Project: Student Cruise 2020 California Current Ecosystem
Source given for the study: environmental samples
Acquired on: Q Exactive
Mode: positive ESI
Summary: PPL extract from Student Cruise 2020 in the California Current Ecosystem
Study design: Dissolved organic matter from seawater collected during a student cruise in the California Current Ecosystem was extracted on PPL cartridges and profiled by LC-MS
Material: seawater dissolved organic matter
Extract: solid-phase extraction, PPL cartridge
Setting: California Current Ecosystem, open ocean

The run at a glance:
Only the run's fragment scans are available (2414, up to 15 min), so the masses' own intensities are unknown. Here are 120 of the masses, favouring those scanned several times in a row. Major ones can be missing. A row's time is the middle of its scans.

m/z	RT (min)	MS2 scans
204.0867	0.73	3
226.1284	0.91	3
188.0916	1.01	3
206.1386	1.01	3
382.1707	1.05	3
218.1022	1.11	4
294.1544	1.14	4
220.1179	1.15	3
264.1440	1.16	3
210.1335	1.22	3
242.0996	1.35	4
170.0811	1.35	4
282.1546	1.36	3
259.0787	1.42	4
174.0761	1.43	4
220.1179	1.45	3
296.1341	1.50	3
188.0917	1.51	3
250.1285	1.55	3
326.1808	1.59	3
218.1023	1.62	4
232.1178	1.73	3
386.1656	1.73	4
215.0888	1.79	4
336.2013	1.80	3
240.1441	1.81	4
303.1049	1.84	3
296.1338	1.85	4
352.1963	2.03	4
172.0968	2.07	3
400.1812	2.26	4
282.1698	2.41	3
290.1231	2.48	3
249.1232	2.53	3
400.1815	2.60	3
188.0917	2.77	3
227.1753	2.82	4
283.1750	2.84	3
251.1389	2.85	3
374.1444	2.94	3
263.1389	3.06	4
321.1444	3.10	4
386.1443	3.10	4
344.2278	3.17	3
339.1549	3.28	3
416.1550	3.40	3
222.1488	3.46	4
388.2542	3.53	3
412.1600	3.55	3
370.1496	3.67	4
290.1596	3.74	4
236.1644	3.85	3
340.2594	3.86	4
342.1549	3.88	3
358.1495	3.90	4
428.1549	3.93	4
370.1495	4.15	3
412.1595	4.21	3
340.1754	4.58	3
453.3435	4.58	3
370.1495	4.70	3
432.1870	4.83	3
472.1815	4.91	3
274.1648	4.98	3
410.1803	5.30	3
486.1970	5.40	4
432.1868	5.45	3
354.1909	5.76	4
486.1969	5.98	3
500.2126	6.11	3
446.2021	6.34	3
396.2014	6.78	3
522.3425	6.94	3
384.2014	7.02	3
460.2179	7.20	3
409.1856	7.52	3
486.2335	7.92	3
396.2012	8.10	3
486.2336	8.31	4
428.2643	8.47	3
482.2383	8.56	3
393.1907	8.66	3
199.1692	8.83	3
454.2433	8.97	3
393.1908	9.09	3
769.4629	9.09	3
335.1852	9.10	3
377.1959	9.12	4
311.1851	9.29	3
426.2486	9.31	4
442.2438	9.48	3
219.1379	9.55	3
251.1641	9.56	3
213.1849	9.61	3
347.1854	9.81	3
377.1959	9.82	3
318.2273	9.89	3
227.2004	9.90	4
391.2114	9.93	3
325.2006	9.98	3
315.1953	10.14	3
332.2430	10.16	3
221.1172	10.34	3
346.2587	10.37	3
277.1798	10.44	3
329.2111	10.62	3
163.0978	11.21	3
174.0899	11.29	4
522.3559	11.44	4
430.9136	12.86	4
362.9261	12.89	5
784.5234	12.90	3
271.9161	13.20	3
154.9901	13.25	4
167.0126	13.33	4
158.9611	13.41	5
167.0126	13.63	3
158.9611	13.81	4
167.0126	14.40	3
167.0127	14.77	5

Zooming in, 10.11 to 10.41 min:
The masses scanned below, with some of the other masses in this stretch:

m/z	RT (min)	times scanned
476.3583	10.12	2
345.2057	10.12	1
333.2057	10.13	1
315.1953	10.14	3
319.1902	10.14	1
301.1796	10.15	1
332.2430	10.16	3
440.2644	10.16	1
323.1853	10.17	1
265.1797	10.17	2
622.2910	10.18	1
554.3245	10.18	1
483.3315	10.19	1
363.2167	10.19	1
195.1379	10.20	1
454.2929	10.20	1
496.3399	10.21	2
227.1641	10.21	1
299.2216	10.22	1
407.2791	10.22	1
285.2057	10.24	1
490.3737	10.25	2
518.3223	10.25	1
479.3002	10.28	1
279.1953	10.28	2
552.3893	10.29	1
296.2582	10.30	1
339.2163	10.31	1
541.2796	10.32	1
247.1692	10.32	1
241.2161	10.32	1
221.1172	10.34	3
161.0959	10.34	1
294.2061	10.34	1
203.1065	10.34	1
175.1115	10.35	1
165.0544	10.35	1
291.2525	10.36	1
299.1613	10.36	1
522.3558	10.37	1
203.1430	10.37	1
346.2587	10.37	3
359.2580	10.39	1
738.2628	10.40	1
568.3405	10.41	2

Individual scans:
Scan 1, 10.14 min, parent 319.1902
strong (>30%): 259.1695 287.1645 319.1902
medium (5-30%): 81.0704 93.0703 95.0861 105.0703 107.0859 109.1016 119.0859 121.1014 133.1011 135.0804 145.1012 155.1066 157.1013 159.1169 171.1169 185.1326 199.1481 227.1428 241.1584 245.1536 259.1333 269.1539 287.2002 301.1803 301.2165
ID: Composition C19H27O4+; not identified further. Estimated probability 1.00.
Fragment ions: 81.0704 C6H9+ | 93.0703 C7H9+ | 95.0861 C7H11+ | 105.0703 C8H9+ | 107.0859 C8H11+ | 109.1016 C8H13+ | 119.0859 C9H11+ | 121.1014 C9H13+ | 133.1011 C10H13+ | 135.0804 C9H11O+ | 145.1012 C11H13+ | 155.1066 C9H15O2+ | 157.1013 C12H13+ | 159.1169 C12H15+ | 171.1169 C13H15+ | 185.1326 C14H17+ | 199.1481 C15H19+ | 227.1428 C16H19O+ | 241.1584 C17H21O+ | 245.1536 C16H21O2+ | 259.1333 C16H19O3+ | 259.1695 C17H23O2+ | 269.1539 C18H21O2+ | 287.1645 C18H23O3+ | 301.1803 C19H25O3+ | 319.1902 C19H27O4+ precursor

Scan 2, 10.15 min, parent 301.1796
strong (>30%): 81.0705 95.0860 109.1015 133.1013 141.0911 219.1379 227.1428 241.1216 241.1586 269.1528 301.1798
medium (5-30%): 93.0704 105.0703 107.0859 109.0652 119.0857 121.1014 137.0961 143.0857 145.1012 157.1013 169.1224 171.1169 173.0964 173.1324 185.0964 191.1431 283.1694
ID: Composition C19H25O3+; not identified further. Estimated probability 0.99.
Fragment ions: 81.0705 C6H9+ | 93.0704 C7H9+ | 95.0860 C7H11+ | 105.0703 C8H9+ | 107.0859 C8H11+ | 109.0652 C7H9O+ | 109.1015 C8H13+ | 119.0857 C9H11+ | 121.1014 C9H13+ | 133.1013 C10H13+ | 137.0961 C9H13O+ | 141.0911 C8H13O2+ | 143.0857 C11H11+ | 145.1012 C11H13+ | 157.1013 C12H13+ | 169.1224 C10H17O2+ | 171.1169 C13H15+ | 173.0964 C12H13O+ | 173.1324 C13H17+ | 185.0964 C13H13O+ | 191.1431 C13H19O+ | 219.1379 C14H19O2+ | 227.1428 C16H19O+ | 241.1586 C17H21O+ | 283.1694 C19H23O2+ | 301.1798 C19H25O3+ precursor

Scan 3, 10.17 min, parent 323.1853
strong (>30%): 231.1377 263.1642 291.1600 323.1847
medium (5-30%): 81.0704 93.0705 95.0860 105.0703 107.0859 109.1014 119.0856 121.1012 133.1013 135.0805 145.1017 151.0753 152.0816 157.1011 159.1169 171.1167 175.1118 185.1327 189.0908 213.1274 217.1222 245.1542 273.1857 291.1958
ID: Ion C18H27O5+, likely [M+H]+ of C18H26O5; structure open. Estimated probability 0.90.
Fragment ions: 81.0704 C6H9+ | 93.0705 C7H9+ | 95.0860 C7H11+ | 105.0703 C8H9+ | 107.0859 C8H11+ | 109.1014 C8H13+ | 119.0856 C9H11+ | 121.1012 C9H13+ | 133.1013 C10H13+ | 135.0805 C9H11O+ | 145.1017 C11H13+ | 151.0753 C9H11O2+ | 157.1011 C12H13+ | 159.1169 C12H15+ | 171.1167 C13H15+ | 175.1118 C12H15O+ | 185.1327 C14H17+ | 189.0908 C12H13O2+ | 213.1274 C15H17O+ | 217.1222 C14H17O2+ | 231.1377 C15H19O2+ | 245.1542 C16H21O2+ | 263.1642 C16H23O3+ | 291.1600 C17H23O4+ | 323.1847 C18H27O5+ precursor

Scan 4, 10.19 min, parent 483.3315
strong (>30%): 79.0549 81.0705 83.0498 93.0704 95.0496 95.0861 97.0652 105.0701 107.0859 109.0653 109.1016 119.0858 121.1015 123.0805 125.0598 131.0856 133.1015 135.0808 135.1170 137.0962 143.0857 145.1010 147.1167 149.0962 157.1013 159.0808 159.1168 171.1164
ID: Composition C27H47O7+; not identified further. Estimated probability 1.00.
Fragment ions: 79.0549 C6H7+ | 81.0705 C6H9+ | 83.0498 C5H7O+ | 93.0704 C7H9+ | 95.0496 C6H7O+ | 95.0861 C7H11+ | 97.0652 C6H9O+ | 105.0701 C8H9+ | 107.0859 C8H11+ | 109.0653 C7H9O+ | 109.1016 C8H13+ | 119.0858 C9H11+ | 121.1015 C9H13+ | 123.0805 C8H11O+ | 125.0598 C7H9O2+ | 131.0856 C10H11+ | 133.1015 C10H13+ | 135.0808 C9H11O+ | 135.1170 C10H15+ | 137.0962 C9H13O+ | 143.0857 C11H11+ | 145.1010 C11H13+ | 147.1167 C11H15+ | 149.0962 C10H13O+ | 157.1013 C12H13+ | 159.0808 C11H11O+ | 159.1168 C12H15+ | 171.1164 C13H15+

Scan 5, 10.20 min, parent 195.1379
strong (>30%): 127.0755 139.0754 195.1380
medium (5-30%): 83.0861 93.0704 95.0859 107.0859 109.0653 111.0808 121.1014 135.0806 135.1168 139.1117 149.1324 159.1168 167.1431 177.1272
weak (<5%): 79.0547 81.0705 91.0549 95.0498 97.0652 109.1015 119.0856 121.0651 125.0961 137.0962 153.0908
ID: Composition C12H19O2+; not identified further. Estimated probability 1.00.
Fragment ions: 81.0705 C6H9+ | 83.0861 C6H11+ | 93.0704 C7H9+ | 95.0859 C7H11+ | 97.0652 C6H9O+ | 107.0859 C8H11+ | 109.0653 C7H9O+ | 109.1015 C8H13+ | 111.0808 C7H11O+ | 121.0651 C8H9O+ | 121.1014 C9H13+ | 125.0961 C8H13O+ | 127.0755 C7H11O2+ | 135.0806 C9H11O+ | 135.1168 C10H15+ | 137.0962 C9H13O+ | 139.0754 C8H11O2+ | 139.1117 C9H15O+ | 149.1324 C11H17+ | 159.1168 C12H15+ | 167.1431 C11H19O+ | 177.1272 C12H17O+ | 195.1380 C12H19O2+ precursor

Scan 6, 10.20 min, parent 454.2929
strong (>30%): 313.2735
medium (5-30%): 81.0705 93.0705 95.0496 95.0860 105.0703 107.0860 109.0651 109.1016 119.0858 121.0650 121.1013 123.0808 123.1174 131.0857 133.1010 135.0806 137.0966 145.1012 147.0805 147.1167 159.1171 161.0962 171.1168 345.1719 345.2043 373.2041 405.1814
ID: Lipid: LPE 16:0 (C21H44NO7P, [M+H]+).
Fragment ions: 81.0705 C6H9+ | 93.0705 C7H9+ | 95.0496 C6H7O+ | 95.0860 C7H11+ | 105.0703 C8H9+ | 107.0860 C8H11+ | 109.0651 C7H9O+ | 109.1016 C8H13+ | 119.0858 C9H11+ | 121.0650 C8H9O+ | 121.1013 C9H13+ | 123.0808 C8H11O+ | 123.1174 C9H15+ | 131.0857 C10H11+ | 133.1010 C10H13+ | 135.0806 C9H11O+ | 137.0966 C9H13O+ | 145.1012 C11H13+ | 147.0805 C10H11O+ | 147.1167 C11H15+ | 159.1171 C12H15+ | 161.0962 C11H13O+ | 171.1168 C13H15+ | 345.2043 C14H34O7P+

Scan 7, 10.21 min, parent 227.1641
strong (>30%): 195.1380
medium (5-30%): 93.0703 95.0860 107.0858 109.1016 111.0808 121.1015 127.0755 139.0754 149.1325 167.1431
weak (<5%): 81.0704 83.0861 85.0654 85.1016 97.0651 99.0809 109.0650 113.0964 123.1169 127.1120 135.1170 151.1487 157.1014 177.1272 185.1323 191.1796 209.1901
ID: Ion C13H23O3+, likely [M+H]+ of C13H22O3; structure open. Estimated probability 0.95.
Possible structures for C13H22O3 [M+H]+ (probability): 0.39 Methyl dihydrojasmonate, CCCCCC1C(=O)CCC1CC(=O)OC | 0.05 methyl 2-hexyl-3-oxocyclopentane-1-carboxylate, CCCCCCC1C(=O)CCC1C(=O)OC | 0.56 other
Fragment ions: 81.0704 C6H9+ | 85.0654 C5H9O+ | 93.0703 C7H9+ | 95.0860 C7H11+ | 107.0858 C8H11+ | 109.1016 C8H13+ | 111.0808 C7H11O+ | 121.1015 C9H13+ | 127.0755 C7H11O2+ | 135.1170 C10H15+ | 139.0754 C8H11O2+ | 149.1325 C11H17+ | 167.1431 C11H19O+ | 195.1380 C12H19O2+

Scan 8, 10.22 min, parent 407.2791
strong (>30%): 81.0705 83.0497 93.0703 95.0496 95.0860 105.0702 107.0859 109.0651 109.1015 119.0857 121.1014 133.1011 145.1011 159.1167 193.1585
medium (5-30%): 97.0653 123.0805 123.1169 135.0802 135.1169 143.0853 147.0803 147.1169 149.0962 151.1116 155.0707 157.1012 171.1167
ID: Ion C24H39O5+, likely [M+H]+ of C24H38O5; structure open. Estimated probability 0.84.
Fragment ions: 81.0705 C6H9+ | 83.0497 C5H7O+ | 93.0703 C7H9+ | 95.0496 C6H7O+ | 95.0860 C7H11+ | 97.0653 C6H9O+ | 105.0702 C8H9+ | 107.0859 C8H11+ | 109.0651 C7H9O+ | 109.1015 C8H13+ | 119.0857 C9H11+ | 121.1014 C9H13+ | 123.0805 C8H11O+ | 123.1169 C9H15+ | 133.1011 C10H13+ | 135.0802 C9H11O+ | 135.1169 C10H15+ | 143.0853 C11H11+ | 145.1011 C11H13+ | 147.0803 C10H11O+ | 147.1169 C11H15+ | 149.0962 C10H13O+ | 151.1116 C10H15O+ | 155.0707 C8H11O3+ | 157.1012 C12H13+ | 159.1167 C12H15+ | 171.1167 C13H15+ | 193.1585 C13H21O+

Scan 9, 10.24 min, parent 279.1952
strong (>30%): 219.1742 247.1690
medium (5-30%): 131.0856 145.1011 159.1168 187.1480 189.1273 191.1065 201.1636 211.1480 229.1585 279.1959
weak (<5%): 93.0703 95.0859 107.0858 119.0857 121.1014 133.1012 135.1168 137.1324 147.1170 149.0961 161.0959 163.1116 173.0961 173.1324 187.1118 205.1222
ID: Composition C17H27O3+; not identified further. Estimated probability 1.00.
Fragment ions: 107.0858 C8H11+ | 131.0856 C10H11+ | 145.1011 C11H13+ | 159.1168 C12H15+ | 173.1324 C13H17+ | 187.1480 C14H19+ | 189.1273 C13H17O+ | 191.1065 C12H15O2+ | 201.1636 C15H21+ | 211.1480 C16H19+ | 219.1742 C15H23O+ | 229.1585 C16H21O+ | 247.1690 C16H23O2+ | 279.1959 C17H27O3+ precursor

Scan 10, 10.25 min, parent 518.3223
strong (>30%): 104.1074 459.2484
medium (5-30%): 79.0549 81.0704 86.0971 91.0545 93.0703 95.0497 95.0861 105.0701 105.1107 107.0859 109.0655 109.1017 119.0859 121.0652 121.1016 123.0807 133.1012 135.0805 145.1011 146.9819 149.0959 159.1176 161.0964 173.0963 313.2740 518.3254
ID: Ion C24H50NNaO7P+, likely [M+Na]+ of C24H50NO7P; structure open. Estimated probability 0.98. Class: Glycerophospholipids.
Fragment ions: 79.0549 C6H7+ | 81.0704 C6H9+ | 86.0971 C5H12N+ | 91.0545 C7H7+ | 93.0703 C7H9+ | 95.0497 C6H7O+ | 95.0861 C7H11+ | 104.1074 C5H14NO+ | 105.0701 C8H9+ | 107.0859 C8H11+ | 109.0655 C7H9O+ | 109.1017 C8H13+ | 119.0859 C9H11+ | 121.0652 C8H9O+ | 121.1016 C9H13+ | 123.0807 C8H11O+ | 133.1012 C10H13+ | 135.0805 C9H11O+ | 145.1011 C11H13+ | 146.9819 C2H5NaO4P+ | 149.0959 C10H13O+ | 159.1176 C12H15+ | 161.0964 C11H13O+ | 173.0963 C12H13O+ | 313.2740 C19H37O3+ | 459.2484 C21H41NaO7P+ | 518.3254 C24H50NNaO7P+ precursor

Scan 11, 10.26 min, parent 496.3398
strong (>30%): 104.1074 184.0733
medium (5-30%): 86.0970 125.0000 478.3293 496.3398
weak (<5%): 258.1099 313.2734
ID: Appears at about the same time as scan 10, and together they fit one molecule, C24H50NO7P, as [M+Na]+ there and [M+H]+ here. Level 3: LPC 16:0 | C24H50NO7P | [M+H]+.
Fragment ions: 86.0970 C5H12N+ | 104.1074 C5H14NO+ | 125.0000 C2H6O4P+ | 184.0733 C5H15NO4P+ | 478.3293 C24H49NO6P+ | 496.3398 C24H51NO7P+ precursor

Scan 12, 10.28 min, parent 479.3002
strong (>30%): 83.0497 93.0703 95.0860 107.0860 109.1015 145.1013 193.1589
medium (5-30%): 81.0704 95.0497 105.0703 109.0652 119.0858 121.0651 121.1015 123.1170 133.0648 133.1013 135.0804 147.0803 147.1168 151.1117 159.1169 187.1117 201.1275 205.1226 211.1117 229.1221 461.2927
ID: Composition C27H43O7+; not identified further. Estimated probability 1.00.
Fragment ions: 81.0704 C6H9+ | 83.0497 C5H7O+ | 93.0703 C7H9+ | 95.0497 C6H7O+ | 95.0860 C7H11+ | 105.0703 C8H9+ | 107.0860 C8H11+ | 109.0652 C7H9O+ | 109.1015 C8H13+ | 119.0858 C9H11+ | 121.0651 C8H9O+ | 121.1015 C9H13+ | 123.1170 C9H15+ | 133.0648 C9H9O+ | 133.1013 C10H13+ | 135.0804 C9H11O+ | 145.1013 C11H13+ | 147.0803 C10H11O+ | 147.1168 C11H15+ | 151.1117 C10H15O+ | 159.1169 C12H15+ | 187.1117 C13H15O+ | 193.1589 C13H21O+ | 201.1275 C14H17O+ | 205.1226 C13H17O2+ | 211.1117 C15H15O+ | 229.1221 C15H17O2+

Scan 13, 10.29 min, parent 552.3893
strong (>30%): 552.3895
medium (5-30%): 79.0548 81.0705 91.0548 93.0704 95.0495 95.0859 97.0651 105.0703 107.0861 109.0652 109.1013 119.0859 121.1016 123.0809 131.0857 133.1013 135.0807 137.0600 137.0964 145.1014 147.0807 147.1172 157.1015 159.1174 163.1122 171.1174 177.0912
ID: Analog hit: alisol A 24-acetate | CC(=O)OC(C(O)CC(C)C1=C2CC(O)C3C4(C)CCC(=O)C(C)(C)C4CCC3(C)C2(C)CC1)C(C)(C)O | [M+NH4]+ | delta +1.9793 | +O -CH2. So [M+NH4]+ of C31H50O7. The link is tentative.
Fragment ions: 79.0548 C6H7+ | 81.0705 C6H9+ | 91.0548 C7H7+ | 93.0704 C7H9+ | 95.0495 C6H7O+ | 95.0859 C7H11+ | 97.0651 C6H9O+ | 105.0703 C8H9+ | 107.0861 C8H11+ | 109.0652 C7H9O+ | 109.1013 C8H13+ | 119.0859 C9H11+ | 121.1016 C9H13+ | 123.0809 C8H11O+ | 131.0857 C10H11+ | 133.1013 C10H13+ | 135.0807 C9H11O+ | 137.0964 C9H13O+ | 145.1014 C11H13+ | 147.0807 C10H11O+ | 147.1172 C11H15+ | 157.1015 C12H13+ | 159.1174 C12H15+ | 163.1122 C11H15O+ | 171.1174 C13H15+ | 552.3895 C31H54NO7+ precursor

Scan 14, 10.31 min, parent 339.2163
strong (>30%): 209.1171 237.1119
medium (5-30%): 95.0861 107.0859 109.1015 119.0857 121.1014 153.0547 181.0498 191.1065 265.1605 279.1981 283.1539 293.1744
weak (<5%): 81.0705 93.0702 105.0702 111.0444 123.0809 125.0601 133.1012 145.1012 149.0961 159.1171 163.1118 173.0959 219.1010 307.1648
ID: Ion C19H31O5+, likely [M+H]+ of C19H30O5; structure open. Estimated probability 0.92.
Fragment ions: 81.0705 C6H9+ | 93.0702 C7H9+ | 95.0861 C7H11+ | 105.0702 C8H9+ | 107.0859 C8H11+ | 109.1015 C8H13+ | 111.0444 C6H7O2+ | 119.0857 C9H11+ | 121.1014 C9H13+ | 123.0809 C8H11O+ | 133.1012 C10H13+ | 145.1012 C11H13+ | 149.0961 C10H13O+ | 153.0547 C8H9O3+ | 159.1171 C12H15+ | 163.1118 C11H15O+ | 181.0498 C9H9O4+ | 191.1065 C12H15O2+ | 209.1171 C12H17O3+ | 237.1119 C13H17O4+ | 283.1539 C15H23O5+

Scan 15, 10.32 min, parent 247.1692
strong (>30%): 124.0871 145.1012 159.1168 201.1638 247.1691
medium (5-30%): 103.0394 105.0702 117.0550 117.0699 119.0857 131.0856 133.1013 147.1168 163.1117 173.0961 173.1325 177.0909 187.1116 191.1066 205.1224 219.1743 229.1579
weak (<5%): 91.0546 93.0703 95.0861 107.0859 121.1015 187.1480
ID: Composition C16H23O2+; not identified further. Estimated probability 1.00.
Fragment ions: 91.0546 C7H7+ | 93.0703 C7H9+ | 95.0861 C7H11+ | 105.0702 C8H9+ | 107.0859 C8H11+ | 117.0699 C9H9+ | 119.0857 C9H11+ | 121.1015 C9H13+ | 131.0856 C10H11+ | 133.1013 C10H13+ | 145.1012 C11H13+ | 147.1168 C11H15+ | 159.1168 C12H15+ | 163.1117 C11H15O+ | 173.0961 C12H13O+ | 173.1325 C13H17+ | 177.0909 C11H13O2+ | 187.1116 C13H15O+ | 187.1480 C14H19+ | 191.1066 C12H15O2+ | 201.1638 C15H21+ | 205.1224 C13H17O2+ | 219.1743 C15H23O+ | 247.1691 C16H23O2+ precursor

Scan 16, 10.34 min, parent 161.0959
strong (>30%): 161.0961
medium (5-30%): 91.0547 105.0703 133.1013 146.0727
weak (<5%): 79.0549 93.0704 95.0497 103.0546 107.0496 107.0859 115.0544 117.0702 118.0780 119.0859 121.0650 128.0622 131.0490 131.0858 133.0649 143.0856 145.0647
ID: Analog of 4-Phenyl-3-buten-2-one (CC(=O)C=Cc1ccccc1); mass difference +14.0157, +CH2. So [M+H]+ of C11H12O. Reads as one more CH2 (methylated form or homolog). Treat the relationship as a lead only.
Fragment ions: 79.0549 C6H7+ | 91.0547 C7H7+ | 93.0704 C7H9+ | 95.0497 C6H7O+ | 103.0546 C8H7+ | 105.0703 C8H9+ | 107.0496 C7H7O+ | 107.0859 C8H11+ | 115.0544 C9H7+ | 117.0702 C9H9+ | 119.0859 C9H11+ | 121.0650 C8H9O+ | 131.0490 C9H7O+ | 131.0858 C10H11+ | 133.1013 C10H13+ | 143.0856 C11H11+ | 145.0647 C10H9O+ | 146.0727 C10H10O+• | 161.0961 C11H13O+ precursor

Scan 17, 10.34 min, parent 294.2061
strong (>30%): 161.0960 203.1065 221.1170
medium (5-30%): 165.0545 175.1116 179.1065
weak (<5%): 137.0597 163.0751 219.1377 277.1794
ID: Composition C17H28NO3+; not identified further. Estimated probability 1.00. Class: Benzene and substituted derivatives.
Fragment ions: 161.0960 C11H13O+ | 165.0545 C9H9O3+ | 175.1116 C12H15O+ | 179.1065 C11H15O2+ | 221.1170 C13H17O3+

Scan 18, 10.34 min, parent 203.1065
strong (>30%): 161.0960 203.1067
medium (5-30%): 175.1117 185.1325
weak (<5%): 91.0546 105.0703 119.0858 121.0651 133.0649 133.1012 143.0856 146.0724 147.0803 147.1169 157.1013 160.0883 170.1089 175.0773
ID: Composition C13H15O2+; not identified further. Estimated probability 1.00.
Fragment ions: 105.0703 C8H9+ | 133.1012 C10H13+ | 161.0960 C11H13O+ | 175.1117 C12H15O+ | 203.1067 C13H15O2+ precursor

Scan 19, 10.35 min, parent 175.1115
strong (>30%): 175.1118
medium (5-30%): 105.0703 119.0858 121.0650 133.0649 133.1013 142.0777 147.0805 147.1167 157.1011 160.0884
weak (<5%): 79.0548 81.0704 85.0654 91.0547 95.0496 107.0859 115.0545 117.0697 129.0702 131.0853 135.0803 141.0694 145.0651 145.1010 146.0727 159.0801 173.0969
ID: Composition C12H15O+; not identified further. Estimated probability 1.00.
Fragment ions: 79.0548 C6H7+ | 81.0704 C6H9+ | 85.0654 C5H9O+ | 91.0547 C7H7+ | 105.0703 C8H9+ | 107.0859 C8H11+ | 115.0545 C9H7+ | 117.0697 C9H9+ | 119.0858 C9H11+ | 121.0650 C8H9O+ | 129.0702 C10H9+ | 133.0649 C9H9O+ | 133.1013 C10H13+ | 135.0803 C9H11O+ | 141.0694 C11H9+ | 142.0777 C11H10+• | 145.0651 C10H9O+ | 145.1010 C11H13+ | 146.0727 C10H10O+• | 147.0805 C10H11O+ | 147.1167 C11H15+ | 157.1011 C12H13+ | 160.0884 C11H12O+• | 175.1118 C12H15O+ precursor

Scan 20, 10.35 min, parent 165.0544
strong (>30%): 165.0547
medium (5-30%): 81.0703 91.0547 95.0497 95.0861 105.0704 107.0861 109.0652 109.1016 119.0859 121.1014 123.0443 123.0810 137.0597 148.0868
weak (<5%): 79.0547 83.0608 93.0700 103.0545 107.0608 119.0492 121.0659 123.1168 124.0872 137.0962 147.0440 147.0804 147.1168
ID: Composition C9H9O3+; not identified further. Estimated probability 1.00.
Fragment ions: 79.0547 C6H7+ | 81.0703 C6H9+ | 91.0547 C7H7+ | 93.0700 C7H9+ | 95.0497 C6H7O+ | 103.0545 C8H7+ | 109.0652 C7H9O+ | 119.0492 C8H7O+ | 121.0659 C8H9O+ | 123.0443 C7H7O2+ | 137.0597 C8H9O2+ | 147.0440 C9H7O2+ | 165.0547 C9H9O3+ precursor

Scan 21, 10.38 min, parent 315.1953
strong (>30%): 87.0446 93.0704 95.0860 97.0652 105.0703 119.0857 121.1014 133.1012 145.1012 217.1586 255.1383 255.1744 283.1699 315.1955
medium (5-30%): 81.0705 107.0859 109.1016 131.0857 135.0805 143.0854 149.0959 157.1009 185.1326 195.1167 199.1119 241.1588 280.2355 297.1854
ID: Composition C20H27O3+; not identified further. Estimated probability 1.00.
Fragment ions: 81.0705 C6H9+ | 87.0446 C4H7O2+ | 93.0704 C7H9+ | 95.0860 C7H11+ | 97.0652 C6H9O+ | 105.0703 C8H9+ | 107.0859 C8H11+ | 109.1016 C8H13+ | 119.0857 C9H11+ | 121.1014 C9H13+ | 131.0857 C10H11+ | 133.1012 C10H13+ | 135.0805 C9H11O+ | 143.0854 C11H11+ | 145.1012 C11H13+ | 149.0959 C10H13O+ | 157.1009 C12H13+ | 185.1326 C14H17+ | 195.1167 C15H15+ | 199.1119 C14H15O+ | 217.1586 C15H21O+ | 241.1588 C17H21O+ | 255.1383 C17H19O2+ | 255.1744 C18H23O+ | 283.1699 C19H23O2+ | 297.1854 C20H25O2+ | 315.1955 C20H27O3+ precursor

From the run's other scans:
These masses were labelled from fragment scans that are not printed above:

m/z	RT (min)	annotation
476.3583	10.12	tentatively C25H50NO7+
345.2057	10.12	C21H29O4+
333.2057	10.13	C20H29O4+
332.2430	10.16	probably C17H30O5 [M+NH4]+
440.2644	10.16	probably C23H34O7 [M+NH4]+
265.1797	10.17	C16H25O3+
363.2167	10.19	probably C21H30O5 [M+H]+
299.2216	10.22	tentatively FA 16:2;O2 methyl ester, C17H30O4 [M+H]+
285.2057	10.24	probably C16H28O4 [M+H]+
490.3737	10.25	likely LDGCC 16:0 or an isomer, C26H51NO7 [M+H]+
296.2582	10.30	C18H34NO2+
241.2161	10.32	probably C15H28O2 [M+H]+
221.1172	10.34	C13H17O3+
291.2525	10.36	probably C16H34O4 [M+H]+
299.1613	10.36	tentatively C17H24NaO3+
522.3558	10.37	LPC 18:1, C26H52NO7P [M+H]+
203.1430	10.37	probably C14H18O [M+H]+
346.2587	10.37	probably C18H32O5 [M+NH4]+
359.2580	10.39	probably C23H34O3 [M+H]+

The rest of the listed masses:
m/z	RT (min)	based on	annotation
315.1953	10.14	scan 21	C20H27O3+
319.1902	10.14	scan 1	C19H27O4+
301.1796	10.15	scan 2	C19H25O3+
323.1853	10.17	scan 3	probably C18H26O5 [M+H]+
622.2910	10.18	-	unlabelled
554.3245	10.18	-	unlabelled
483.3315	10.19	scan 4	C27H47O7+
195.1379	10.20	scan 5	C12H19O2+
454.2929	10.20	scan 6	LPE 16:0, C21H44NO7P [M+H]+
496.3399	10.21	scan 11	LPC 16:0, C24H50NO7P [M+H]+
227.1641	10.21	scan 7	probably C13H22O3 [M+H]+
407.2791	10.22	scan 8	probably C24H38O5 [M+H]+
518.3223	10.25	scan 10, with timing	probably [M+Na]+ of the molecule that gives 496.3399 (LPC 16:0)
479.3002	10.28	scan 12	C27H43O7+
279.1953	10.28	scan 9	C17H27O3+
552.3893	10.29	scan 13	probably C31H50O7 [M+NH4]+
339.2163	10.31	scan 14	probably C19H30O5 [M+H]+
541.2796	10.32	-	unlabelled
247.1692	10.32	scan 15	C16H23O2+
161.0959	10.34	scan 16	probably C11H12O [M+H]+
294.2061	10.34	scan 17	C17H28NO3+
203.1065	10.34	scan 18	C13H15O2+
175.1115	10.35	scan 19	C12H15O+
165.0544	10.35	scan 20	C9H9O3+
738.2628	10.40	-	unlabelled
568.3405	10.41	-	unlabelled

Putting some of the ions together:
- At 10.21 min, 2 masses probably come from one molecule, LPC 16:0 (C24H50NO7P): 496.3399 [M+H]+ and 518.3223 [M+Na]+.